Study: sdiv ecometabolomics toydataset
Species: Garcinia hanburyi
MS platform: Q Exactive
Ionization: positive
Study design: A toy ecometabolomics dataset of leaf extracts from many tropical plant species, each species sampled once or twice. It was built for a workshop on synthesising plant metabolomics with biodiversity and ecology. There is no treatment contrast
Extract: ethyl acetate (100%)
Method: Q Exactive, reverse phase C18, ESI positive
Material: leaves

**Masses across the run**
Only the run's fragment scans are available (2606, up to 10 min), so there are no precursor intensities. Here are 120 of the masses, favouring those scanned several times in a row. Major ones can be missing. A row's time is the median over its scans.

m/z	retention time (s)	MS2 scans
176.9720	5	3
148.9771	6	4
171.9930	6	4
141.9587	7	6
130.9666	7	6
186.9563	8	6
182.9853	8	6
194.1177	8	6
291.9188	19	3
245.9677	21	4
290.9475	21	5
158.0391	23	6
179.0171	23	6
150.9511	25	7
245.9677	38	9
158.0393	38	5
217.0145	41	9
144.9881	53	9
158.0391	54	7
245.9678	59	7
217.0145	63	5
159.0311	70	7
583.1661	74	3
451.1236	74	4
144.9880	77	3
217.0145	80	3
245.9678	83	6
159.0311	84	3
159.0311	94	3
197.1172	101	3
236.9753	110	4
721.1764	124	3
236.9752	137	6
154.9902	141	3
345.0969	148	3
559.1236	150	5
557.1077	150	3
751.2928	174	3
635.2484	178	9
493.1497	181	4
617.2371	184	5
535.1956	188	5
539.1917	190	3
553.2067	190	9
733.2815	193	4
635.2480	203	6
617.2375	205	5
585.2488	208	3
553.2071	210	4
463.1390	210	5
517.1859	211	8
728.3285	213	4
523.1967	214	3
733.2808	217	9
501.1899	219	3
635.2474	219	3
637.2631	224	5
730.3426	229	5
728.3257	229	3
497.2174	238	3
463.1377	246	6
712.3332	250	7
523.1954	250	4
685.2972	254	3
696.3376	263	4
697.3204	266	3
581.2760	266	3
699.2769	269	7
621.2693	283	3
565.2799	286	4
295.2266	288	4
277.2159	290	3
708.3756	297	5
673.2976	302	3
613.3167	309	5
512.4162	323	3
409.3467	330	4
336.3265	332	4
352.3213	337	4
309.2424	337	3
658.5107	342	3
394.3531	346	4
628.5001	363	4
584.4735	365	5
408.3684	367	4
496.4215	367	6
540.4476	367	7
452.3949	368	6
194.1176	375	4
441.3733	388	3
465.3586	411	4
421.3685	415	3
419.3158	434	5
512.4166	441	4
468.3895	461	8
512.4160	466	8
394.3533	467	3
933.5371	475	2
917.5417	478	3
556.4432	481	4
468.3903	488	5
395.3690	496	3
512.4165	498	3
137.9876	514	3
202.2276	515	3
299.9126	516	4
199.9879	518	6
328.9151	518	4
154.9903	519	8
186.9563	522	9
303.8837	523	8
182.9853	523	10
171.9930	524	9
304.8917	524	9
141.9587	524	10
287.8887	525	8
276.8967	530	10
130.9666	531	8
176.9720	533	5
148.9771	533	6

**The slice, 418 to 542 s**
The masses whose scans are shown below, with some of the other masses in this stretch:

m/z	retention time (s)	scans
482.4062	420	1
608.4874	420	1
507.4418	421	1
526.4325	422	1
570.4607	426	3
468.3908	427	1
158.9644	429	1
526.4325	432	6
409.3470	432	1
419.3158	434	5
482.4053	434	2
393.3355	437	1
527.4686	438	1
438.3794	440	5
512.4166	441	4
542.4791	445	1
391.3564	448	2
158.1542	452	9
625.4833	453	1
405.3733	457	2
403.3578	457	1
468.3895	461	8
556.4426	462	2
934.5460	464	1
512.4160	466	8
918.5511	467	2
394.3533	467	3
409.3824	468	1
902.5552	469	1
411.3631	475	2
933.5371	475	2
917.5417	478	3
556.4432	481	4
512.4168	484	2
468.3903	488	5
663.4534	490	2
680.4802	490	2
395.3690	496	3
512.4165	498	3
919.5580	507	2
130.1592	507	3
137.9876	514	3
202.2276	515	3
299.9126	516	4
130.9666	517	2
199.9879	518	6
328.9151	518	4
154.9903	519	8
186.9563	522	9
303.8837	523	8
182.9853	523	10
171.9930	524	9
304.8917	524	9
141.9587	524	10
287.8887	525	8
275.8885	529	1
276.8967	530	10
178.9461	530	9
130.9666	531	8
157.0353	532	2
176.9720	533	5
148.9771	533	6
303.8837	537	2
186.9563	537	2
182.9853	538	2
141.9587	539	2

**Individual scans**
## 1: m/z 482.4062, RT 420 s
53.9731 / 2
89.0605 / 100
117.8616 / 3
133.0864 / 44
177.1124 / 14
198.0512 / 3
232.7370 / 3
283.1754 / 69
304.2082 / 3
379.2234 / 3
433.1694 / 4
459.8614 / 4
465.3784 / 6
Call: C25H56NO7+; most likely C25H52O7 as [M+NH4]+. No structure assigned. Estimated probability 0.92. Class: Organooxygen compounds.
Ranked candidates for C25H52O7 [M+NH4]+: CCCCCCCCCCCCCOCCOCCOCCOCCOCCOCCO, p=0.28; CCCCCCCCCCCC(C)OCCOCCOCCOCCOCCOCCO (in silico), p=0.06; none of these, p=0.66
Annotated peaks: 283.1754 C12H27O7+; 465.3784 C25H53O7+ (loss of NH3)

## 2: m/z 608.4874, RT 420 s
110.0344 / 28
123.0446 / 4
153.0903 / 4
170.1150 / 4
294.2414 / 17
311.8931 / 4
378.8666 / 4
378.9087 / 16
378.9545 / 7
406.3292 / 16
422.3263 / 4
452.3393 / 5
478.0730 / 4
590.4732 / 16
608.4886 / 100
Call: Tentative composition C36H66NO6+. Another ion of the same compound would help confirm this.

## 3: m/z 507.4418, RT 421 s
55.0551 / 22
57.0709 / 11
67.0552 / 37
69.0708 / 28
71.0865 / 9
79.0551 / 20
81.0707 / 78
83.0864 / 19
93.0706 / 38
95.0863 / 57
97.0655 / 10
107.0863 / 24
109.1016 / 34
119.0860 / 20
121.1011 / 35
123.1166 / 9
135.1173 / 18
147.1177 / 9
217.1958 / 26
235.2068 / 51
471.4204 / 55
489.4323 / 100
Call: Ion formula C32H59O4+; adduct and structure open. Estimated probability 0.92.
Annotated peaks: 55.0551 C4H7+; 57.0709 C4H9+; 67.0552 C5H7+; 69.0708 C5H9+; 71.0865 C5H11+; 79.0551 C6H7+; 81.0707 C6H9+; 83.0864 C6H11+; 93.0706 C7H9+; 95.0863 C7H11+; 97.0655 C6H9O+; 107.0863 C8H11+; 109.1016 C8H13+; 119.0860 C9H11+; 121.1011 C9H13+; 123.1166 C9H15+; 135.1173 C10H15+; 147.1177 C11H15+; 217.1958 C16H25+; 235.2068 C16H27O+; 471.4204 C32H55O2+ (loss of 2 H2O); 489.4323 C32H57O3+ (loss of H2O)

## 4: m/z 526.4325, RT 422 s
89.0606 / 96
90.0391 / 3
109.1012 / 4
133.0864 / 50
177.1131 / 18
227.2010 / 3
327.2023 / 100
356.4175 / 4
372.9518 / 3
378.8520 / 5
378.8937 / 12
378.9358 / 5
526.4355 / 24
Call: C27H60NO8+; most likely C27H56O8 as [M+NH4]+. No structure assigned. Estimated probability 0.96.
Ranked candidates for C27H56O8 [M+NH4]+: CCCCCCCCCCCCCOCCOCCOCCOCCOCCOCCOCCO, p=0.19; CCCCCCCCCCCC(C)OCCOCCOCCOCCOCCOCCOCCO (in silico), p=0.10; none of these, p=0.71
Annotated peaks: 327.2023 C14H31O8+; 526.4355 C27H60NO8+ precursor

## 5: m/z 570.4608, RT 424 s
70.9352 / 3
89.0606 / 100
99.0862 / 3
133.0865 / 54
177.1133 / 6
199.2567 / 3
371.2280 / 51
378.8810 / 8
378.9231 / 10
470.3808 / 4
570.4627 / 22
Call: C29H64NO9+; most likely C29H60O9 as [M+NH4]+. No structure assigned. Estimated probability 0.94.
Ranked candidates for C29H60O9 [M+NH4]+: CCCCCCCCCCCC(C)OCCOCCOCCOCCOCCOCCOCCOCCO, p=0.26; CCCCCCCCCCCCCOCCOCCOCCOCCOCCOCCOCCOCCO, p=0.14; CCCCCCCCCCC(CC)OCCOCCOCCOCCOCCOCCOCCOCCO (in silico), p=0.04; CCCCCCC(CCCCCC)OCCOCCOCCOCCOCCOCCOCCOCCO (in silico), p=0.03; none of these, p=0.53
Annotated peaks: 89.0606 C4H9O2+; 133.0865 C6H13O3+; 177.1133 C8H17O4+; 371.2280 C16H35O9+; 570.4627 C29H64NO9+ precursor

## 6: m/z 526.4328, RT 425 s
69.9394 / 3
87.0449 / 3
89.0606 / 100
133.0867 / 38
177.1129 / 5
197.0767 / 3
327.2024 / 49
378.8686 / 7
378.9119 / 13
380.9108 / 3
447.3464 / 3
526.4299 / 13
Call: C27H60NO8+; most likely C27H56O8 as [M+NH4]+. No structure assigned. Estimated probability 0.97. Class: Organooxygen compounds.
Ranked candidates for C27H56O8 [M+NH4]+: CCCCCCCCCCCCCOCCOCCOCCOCCOCCOCCOCCO, p=0.19; CCCCCCCCCCCC(C)OCCOCCOCCOCCOCCOCCOCCO (in silico), p=0.10; none of these, p=0.71
Annotated peaks: 327.2024 C14H31O8+; 526.4299 C27H60NO8+ precursor

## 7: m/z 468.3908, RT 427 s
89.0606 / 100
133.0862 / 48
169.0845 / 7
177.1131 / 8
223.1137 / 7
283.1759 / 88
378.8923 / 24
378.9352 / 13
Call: C24H54NO7+; most likely C24H50O7 as [M+NH4]+. No structure assigned. Estimated probability 0.87. Class: Organooxygen compounds.
Ranked candidates for C24H50O7 [M+NH4]+: Hexaethylene glycol monododecyl ether, CCCCCCCCCCCCOCCOCCOCCOCCOCCOCCO, p=0.15; CCCCCCCCCCC(C)OCCOCCOCCOCCOCCOCCO (in silico), p=0.05; CCCCCCCC(CCCC)OCCOCCOCCOCCOCCOCCO, p=0.04; none of these, p=0.76
Annotated peaks: 283.1759 C12H27O7+

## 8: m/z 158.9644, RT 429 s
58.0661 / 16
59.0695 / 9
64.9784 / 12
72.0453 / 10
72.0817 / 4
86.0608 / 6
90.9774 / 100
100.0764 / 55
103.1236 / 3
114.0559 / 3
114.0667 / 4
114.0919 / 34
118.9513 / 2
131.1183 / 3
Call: Formula: undetermined. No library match.

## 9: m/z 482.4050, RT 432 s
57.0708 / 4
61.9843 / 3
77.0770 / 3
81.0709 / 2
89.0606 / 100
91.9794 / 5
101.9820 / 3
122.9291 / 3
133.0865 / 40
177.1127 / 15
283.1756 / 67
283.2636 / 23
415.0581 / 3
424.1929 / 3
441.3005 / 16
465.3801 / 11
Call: C25H56NO7+; most likely C25H52O7 as [M+NH4]+. No structure assigned. Estimated probability 0.90. Class: Organooxygen compounds.
Ranked candidates for C25H52O7 [M+NH4]+: CCCCCCCCCCCCCOCCOCCOCCOCCOCCOCCO, p=0.28; CCCCCCCCCCCC(C)OCCOCCOCCOCCOCCOCCO (in silico), p=0.06; none of these, p=0.66
Annotated peaks: 283.1756 C12H27O7+; 465.3801 C25H53O7+ (loss of NH3)

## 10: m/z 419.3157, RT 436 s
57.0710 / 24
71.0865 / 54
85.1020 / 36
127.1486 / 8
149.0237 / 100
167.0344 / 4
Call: Ion C26H43O4+; neutral C26H42O4, RDBE 6; structure open.
Annotated peaks: 57.0710 C4H9+; 71.0865 C5H11+; 85.1020 C6H13+; 127.1486 C9H19+; 149.0237 C8H5O3+

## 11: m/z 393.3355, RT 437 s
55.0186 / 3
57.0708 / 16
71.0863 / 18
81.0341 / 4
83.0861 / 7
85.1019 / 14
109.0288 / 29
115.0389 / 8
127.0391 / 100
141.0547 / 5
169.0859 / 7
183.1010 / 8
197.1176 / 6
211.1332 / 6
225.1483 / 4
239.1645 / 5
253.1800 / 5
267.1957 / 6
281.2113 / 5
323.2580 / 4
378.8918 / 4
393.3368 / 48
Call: Ion formula C25H45O3+; adduct and structure open. Estimated probability 0.99.
Annotated peaks: 57.0708 C4H9+; 71.0863 C5H11+; 81.0341 C5H5O+; 83.0861 C6H11+; 85.1019 C6H13+; 109.0288 C6H5O2+; 115.0389 C5H7O3+; 127.0391 C6H7O3+; 141.0547 C7H9O3+; 169.0859 C9H13O3+; 197.1176 C11H17O3+; 211.1332 C12H19O3+; 225.1483 C13H21O3+; 239.1645 C14H23O3+; 253.1800 C15H25O3+; 267.1957 C16H27O3+; 281.2113 C17H29O3+; 393.3368 C25H45O3+ precursor

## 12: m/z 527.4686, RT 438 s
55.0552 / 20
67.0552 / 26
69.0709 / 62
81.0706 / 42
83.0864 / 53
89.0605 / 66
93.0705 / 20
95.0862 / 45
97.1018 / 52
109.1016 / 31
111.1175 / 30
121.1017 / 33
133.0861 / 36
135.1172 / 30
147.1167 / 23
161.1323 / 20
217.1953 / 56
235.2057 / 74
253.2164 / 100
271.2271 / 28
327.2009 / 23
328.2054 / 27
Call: C32H63O5+; most likely C32H62O5 as [M+H]+. No structure assigned. Estimated probability 0.76.
Annotated peaks: 55.0552 C4H7+; 67.0552 C5H7+; 69.0709 C5H9+; 81.0706 C6H9+; 83.0864 C6H11+; 93.0705 C7H9+; 95.0862 C7H11+; 97.1018 C7H13+; 109.1016 C8H13+; 111.1175 C8H15+; 121.1017 C9H13+; 135.1172 C10H15+; 147.1167 C11H15+; 161.1323 C12H17+; 217.1953 C16H25+; 235.2057 C16H27O+; 253.2164 C16H29O2+; 271.2271 C16H31O3+

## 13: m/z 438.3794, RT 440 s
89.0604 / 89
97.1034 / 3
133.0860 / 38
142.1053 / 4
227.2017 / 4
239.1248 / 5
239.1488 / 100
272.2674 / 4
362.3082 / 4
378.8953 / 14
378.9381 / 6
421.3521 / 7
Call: C23H52NO6+; most likely C23H48O6 as [M+NH4]+. No structure assigned. Estimated probability 0.86.
Ranked candidates for C23H48O6 [M+NH4]+: 2-[2-[2-[2-(2-tridecoxyethoxy)ethoxy]ethoxy]ethoxy]ethanol, CCCCCCCCCCCCCOCCOCCOCCOCCOCCO, p=0.13; CCCCCCCCCCCC(C)OCCOCCOCCOCCOCCO (in silico), p=0.08; CCCCCCCC(CCCCC)OCCOCCOCCOCCOCCO, p=0.03; none of these, p=0.76
Annotated peaks: 227.2017 C14H27O2+; 239.1488 C10H23O6+; 421.3521 C23H49O6+ (loss of NH3)

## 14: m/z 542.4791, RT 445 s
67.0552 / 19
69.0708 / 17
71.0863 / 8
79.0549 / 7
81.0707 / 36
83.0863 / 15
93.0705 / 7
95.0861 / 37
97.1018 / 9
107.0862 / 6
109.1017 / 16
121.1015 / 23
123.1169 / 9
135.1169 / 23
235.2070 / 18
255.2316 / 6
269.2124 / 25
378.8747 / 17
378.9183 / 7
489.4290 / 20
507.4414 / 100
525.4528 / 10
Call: Tentative composition C32H64NO5+. Estimated probability 0.53.
Annotated peaks: 67.0552 C5H7+; 69.0708 C5H9+; 71.0863 C5H11+; 79.0549 C6H7+; 81.0707 C6H9+; 83.0863 C6H11+; 93.0705 C7H9+; 95.0861 C7H11+; 97.1018 C7H13+; 107.0862 C8H11+; 109.1017 C8H13+; 121.1015 C9H13+; 123.1169 C9H15+; 135.1169 C10H15+; 235.2070 C16H27O+; 255.2316 C16H31O2+; 269.2124 C16H29O3+; 489.4290 C32H57O3+ (loss of 2 H2O + NH3); 507.4414 C32H59O4+ (loss of H2O + NH3); 525.4528 C32H61O5+ (loss of NH3)

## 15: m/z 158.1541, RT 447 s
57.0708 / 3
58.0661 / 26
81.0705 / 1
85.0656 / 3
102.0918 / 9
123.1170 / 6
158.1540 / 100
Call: Likely 2,2,6,6-Tetramethyl-4-piperidinol, CC1(C)CC(O)CC(C)(C)N1 (C9H19NO, [M+H]+). Estimated probability 0.77.
Ranked candidates for C9H19NO [M+H]+: 2,2,6,6-Tetramethyl-4-piperidinol, CC1(C)CC(O)CC(C)(C)N1, p=0.77; none of these, p=0.23
Annotated peaks: 57.0708 C4H9+; 58.0661 C3H8N+; 85.0656 C5H9O+ (loss of C4H11N); 102.0918 C5H12NO+ (loss of C4H8); 123.1170 C9H15+ (loss of H2O + NH3); 158.1540 C9H20NO+ precursor

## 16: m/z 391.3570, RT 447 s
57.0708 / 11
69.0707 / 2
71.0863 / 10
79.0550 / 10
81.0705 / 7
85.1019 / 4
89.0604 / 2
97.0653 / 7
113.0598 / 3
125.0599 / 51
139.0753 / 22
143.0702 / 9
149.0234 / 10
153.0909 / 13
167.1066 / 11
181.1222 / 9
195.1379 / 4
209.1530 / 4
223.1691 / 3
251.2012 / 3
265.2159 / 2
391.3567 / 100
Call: Tentative composition C26H47O2+. Estimated probability 0.74.
Annotated peaks: 57.0708 C4H9+; 69.0707 C5H9+; 71.0863 C5H11+; 79.0550 C6H7+; 81.0705 C6H9+; 85.1019 C6H13+; 97.0653 C6H9O+; 113.0598 C6H9O2+; 125.0599 C7H9O2+; 139.0753 C8H11O2+; 153.0909 C9H13O2+; 167.1066 C10H15O2+; 181.1222 C11H17O2+; 195.1379 C12H19O2+; 209.1530 C13H21O2+; 223.1691 C14H23O2+; 251.2012 C16H27O2+; 265.2159 C17H29O2+; 391.3567 C26H47O2+ precursor

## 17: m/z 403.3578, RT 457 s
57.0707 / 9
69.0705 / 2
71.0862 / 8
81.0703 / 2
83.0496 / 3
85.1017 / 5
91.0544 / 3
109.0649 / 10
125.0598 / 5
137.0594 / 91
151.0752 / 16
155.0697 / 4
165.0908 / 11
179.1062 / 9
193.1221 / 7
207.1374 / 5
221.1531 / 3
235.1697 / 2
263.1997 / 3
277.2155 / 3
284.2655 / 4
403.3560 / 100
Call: Ion formula C27H47O2+; adduct and structure open. Estimated probability 1.00.
Ranked candidates for C27H46O2 [M+H]+: delta-Tocopherol, Cc1cc(O)cc2c1OC(C)(CCCC(C)CCCC(C)CCCC(C)C)CC2, p=0.36; Cc1cc(O)cc2c1OC(C)C(CCCC(C)CCCC(C)CCCC(C)C)C2, p=0.05; 2-methyl-6-phytylhydroquinone, CC(=CCc1cc(O)cc(C)c1O)CCCC(C)CCCC(C)CCCC(C)C, p=0.03; CC(=CCc1cc(O)c(C)cc1O)CCCC(C)CCCC(C)CCCC(C)C, p=0.03; none of these, p=0.53
Annotated peaks: 57.0707 C4H9+; 71.0862 C5H11+; 85.1017 C6H13+; 109.0649 C7H9O+; 125.0598 C7H9O2+; 137.0594 C8H9O2+; 151.0752 C9H11O2+; 165.0908 C10H13O2+; 179.1062 C11H15O2+; 193.1221 C12H17O2+; 207.1374 C13H19O2+; 403.3560 C27H47O2+ precursor

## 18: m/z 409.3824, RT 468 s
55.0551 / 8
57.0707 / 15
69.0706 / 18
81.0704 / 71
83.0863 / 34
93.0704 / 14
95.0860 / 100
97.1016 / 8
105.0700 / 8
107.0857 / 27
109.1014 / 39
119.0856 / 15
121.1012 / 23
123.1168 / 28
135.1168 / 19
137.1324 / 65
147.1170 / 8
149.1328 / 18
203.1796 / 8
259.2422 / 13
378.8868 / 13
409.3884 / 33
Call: Ion formula C30H49+; adduct and structure open. Estimated probability 1.00.
Annotated peaks: 55.0551 C4H7+; 57.0707 C4H9+; 69.0706 C5H9+; 81.0704 C6H9+; 83.0863 C6H11+; 93.0704 C7H9+; 95.0860 C7H11+; 97.1016 C7H13+; 105.0700 C8H9+; 107.0857 C8H11+; 109.1014 C8H13+; 119.0856 C9H11+; 121.1012 C9H13+; 123.1168 C9H15+; 135.1168 C10H15+; 137.1324 C10H17+; 147.1170 C11H15+; 149.1328 C11H17+; 203.1796 C15H23+; 259.2422 C19H31+; 409.3884 C30H49+ precursor

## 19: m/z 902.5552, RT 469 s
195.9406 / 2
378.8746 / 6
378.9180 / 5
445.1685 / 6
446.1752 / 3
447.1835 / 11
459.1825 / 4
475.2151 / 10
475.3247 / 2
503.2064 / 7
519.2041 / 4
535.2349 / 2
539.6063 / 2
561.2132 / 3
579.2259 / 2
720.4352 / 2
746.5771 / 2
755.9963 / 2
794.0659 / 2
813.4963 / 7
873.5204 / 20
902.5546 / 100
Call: Tentative composition C55H73N4O7+. What was isolated is the M+1 isotope of that ion. Estimated probability 0.58.

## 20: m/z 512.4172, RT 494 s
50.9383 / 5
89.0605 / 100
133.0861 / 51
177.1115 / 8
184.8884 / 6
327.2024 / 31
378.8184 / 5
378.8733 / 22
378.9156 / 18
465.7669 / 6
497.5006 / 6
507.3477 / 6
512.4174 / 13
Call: Tentative composition C26H58NO8+. A better scan would help confirm this. Estimated probability 0.59.
Ranked candidates for C26H54O8 [M+NH4]+: Dodecylheptaglycol, CCCCCCCCCCCCOCCOCCOCCOCCOCCOCCOCCO, p=0.09; CCCCCCCCCCC(C)OCCOCCOCCOCCOCCOCCOCCO (in silico), p=0.04; CCCCCCCC(CCCC)OCCOCCOCCOCCOCCOCCOCCO, p=0.03; none of these, p=0.84
Annotated peaks: 89.0605 C4H9O2+; 133.0861 C6H13O3+; 327.2024 C14H31O8+; 512.4174 C26H58NO8+ precursor

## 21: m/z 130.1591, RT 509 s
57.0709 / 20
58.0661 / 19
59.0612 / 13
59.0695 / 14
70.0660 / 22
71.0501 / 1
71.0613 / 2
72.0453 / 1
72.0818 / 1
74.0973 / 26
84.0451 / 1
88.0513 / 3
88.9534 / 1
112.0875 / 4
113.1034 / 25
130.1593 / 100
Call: Ion formula C8H20N+; adduct and structure open.

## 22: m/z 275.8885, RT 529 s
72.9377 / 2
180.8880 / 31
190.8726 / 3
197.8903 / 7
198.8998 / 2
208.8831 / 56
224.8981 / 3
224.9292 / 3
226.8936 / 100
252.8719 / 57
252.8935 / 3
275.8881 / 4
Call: Reads as inorganic or metal-containing ion. Estimated probability 0.80.

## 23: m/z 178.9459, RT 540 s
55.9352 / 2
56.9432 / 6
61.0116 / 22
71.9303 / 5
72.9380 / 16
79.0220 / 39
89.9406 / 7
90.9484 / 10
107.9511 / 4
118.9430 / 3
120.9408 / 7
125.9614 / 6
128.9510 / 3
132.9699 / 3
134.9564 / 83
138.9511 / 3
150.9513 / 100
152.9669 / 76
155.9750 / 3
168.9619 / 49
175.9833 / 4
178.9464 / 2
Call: Reads as inorganic or metal-containing ion. Estimated probability 0.80.

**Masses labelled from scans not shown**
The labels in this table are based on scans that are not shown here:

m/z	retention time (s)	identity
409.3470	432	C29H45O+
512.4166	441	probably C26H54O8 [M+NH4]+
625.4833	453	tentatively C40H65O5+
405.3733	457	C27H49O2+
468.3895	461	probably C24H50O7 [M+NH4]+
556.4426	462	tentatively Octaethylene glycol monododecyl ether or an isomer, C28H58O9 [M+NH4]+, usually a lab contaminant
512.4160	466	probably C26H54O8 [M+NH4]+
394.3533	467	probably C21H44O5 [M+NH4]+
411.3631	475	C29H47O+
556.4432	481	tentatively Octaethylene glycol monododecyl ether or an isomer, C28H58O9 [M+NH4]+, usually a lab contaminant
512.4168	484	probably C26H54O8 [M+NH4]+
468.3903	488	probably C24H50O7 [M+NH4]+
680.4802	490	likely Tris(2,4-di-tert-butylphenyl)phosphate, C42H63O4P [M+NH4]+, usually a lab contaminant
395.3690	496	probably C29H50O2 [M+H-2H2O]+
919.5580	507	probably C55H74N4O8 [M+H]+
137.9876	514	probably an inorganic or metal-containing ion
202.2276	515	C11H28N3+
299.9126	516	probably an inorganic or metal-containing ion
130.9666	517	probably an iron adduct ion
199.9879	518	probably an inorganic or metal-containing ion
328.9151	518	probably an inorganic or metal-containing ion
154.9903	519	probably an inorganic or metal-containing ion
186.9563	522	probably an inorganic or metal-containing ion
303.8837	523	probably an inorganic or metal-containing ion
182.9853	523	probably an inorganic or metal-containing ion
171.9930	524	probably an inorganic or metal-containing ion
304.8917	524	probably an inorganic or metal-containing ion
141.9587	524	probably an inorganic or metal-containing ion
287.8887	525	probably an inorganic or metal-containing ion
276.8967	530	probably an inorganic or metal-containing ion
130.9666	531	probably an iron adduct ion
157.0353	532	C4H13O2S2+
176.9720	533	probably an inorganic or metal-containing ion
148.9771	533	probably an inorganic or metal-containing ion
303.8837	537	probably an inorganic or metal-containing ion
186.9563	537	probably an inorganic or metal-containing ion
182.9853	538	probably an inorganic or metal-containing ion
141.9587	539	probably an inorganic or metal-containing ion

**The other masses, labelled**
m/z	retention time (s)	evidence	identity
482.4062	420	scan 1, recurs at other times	probably C25H52O7 [M+NH4]+ (perhaps background, or a peak's tail)
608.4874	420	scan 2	tentatively C36H66NO6+
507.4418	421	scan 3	C32H59O4+
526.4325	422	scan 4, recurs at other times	probably C27H56O8 [M+NH4]+ (perhaps background, or a peak's tail)
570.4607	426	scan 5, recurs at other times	probably C29H60O9 [M+NH4]+ (perhaps background, or a peak's tail)
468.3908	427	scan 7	probably C24H50O7 [M+NH4]+
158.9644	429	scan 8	no label
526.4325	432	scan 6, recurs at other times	probably C27H56O8 [M+NH4]+ (perhaps background, or a peak's tail)
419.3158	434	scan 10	C26H43O4+
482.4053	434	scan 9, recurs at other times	probably C25H52O7 [M+NH4]+ (perhaps background, or a peak's tail)
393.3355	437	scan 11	C25H45O3+
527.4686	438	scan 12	probably C32H62O5 [M+H]+
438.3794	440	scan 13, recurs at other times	probably C23H48O6 [M+NH4]+ (perhaps background, or a peak's tail)
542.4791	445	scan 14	tentatively C32H64NO5+
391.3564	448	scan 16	tentatively C26H47O2+
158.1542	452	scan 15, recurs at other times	likely 2,2,6,6-Tetramethyl-4-piperidinol, C9H19NO [M+H]+, usually a lab contaminant (perhaps background, or a peak's tail)
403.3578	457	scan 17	C27H47O2+
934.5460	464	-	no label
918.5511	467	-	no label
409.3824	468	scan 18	C30H49+
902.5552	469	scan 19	perhaps an isotope peak of C55H73N4O7+
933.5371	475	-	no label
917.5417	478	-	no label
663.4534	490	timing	probably [M+H]+ of the molecule that gives 680.4802 (likely Tris(2,4-di-tert-butylphenyl)phosphate), usually a lab contaminant
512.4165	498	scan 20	tentatively C26H58NO8+
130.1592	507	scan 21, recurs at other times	probably C8H20N+ (perhaps background, or a peak's tail)
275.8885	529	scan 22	probably an inorganic or metal-containing ion
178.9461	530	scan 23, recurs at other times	probably an inorganic or metal-containing ion (perhaps background, or a peak's tail)

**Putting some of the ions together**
- At 490 s, 2 masses probably come from one molecule, likely Tris(2,4-di-tert-butylphenyl)phosphate (C42H63O4P), usually a lab contaminant: 680.4802 [M+NH4]+ and 663.4534 [M+H]+.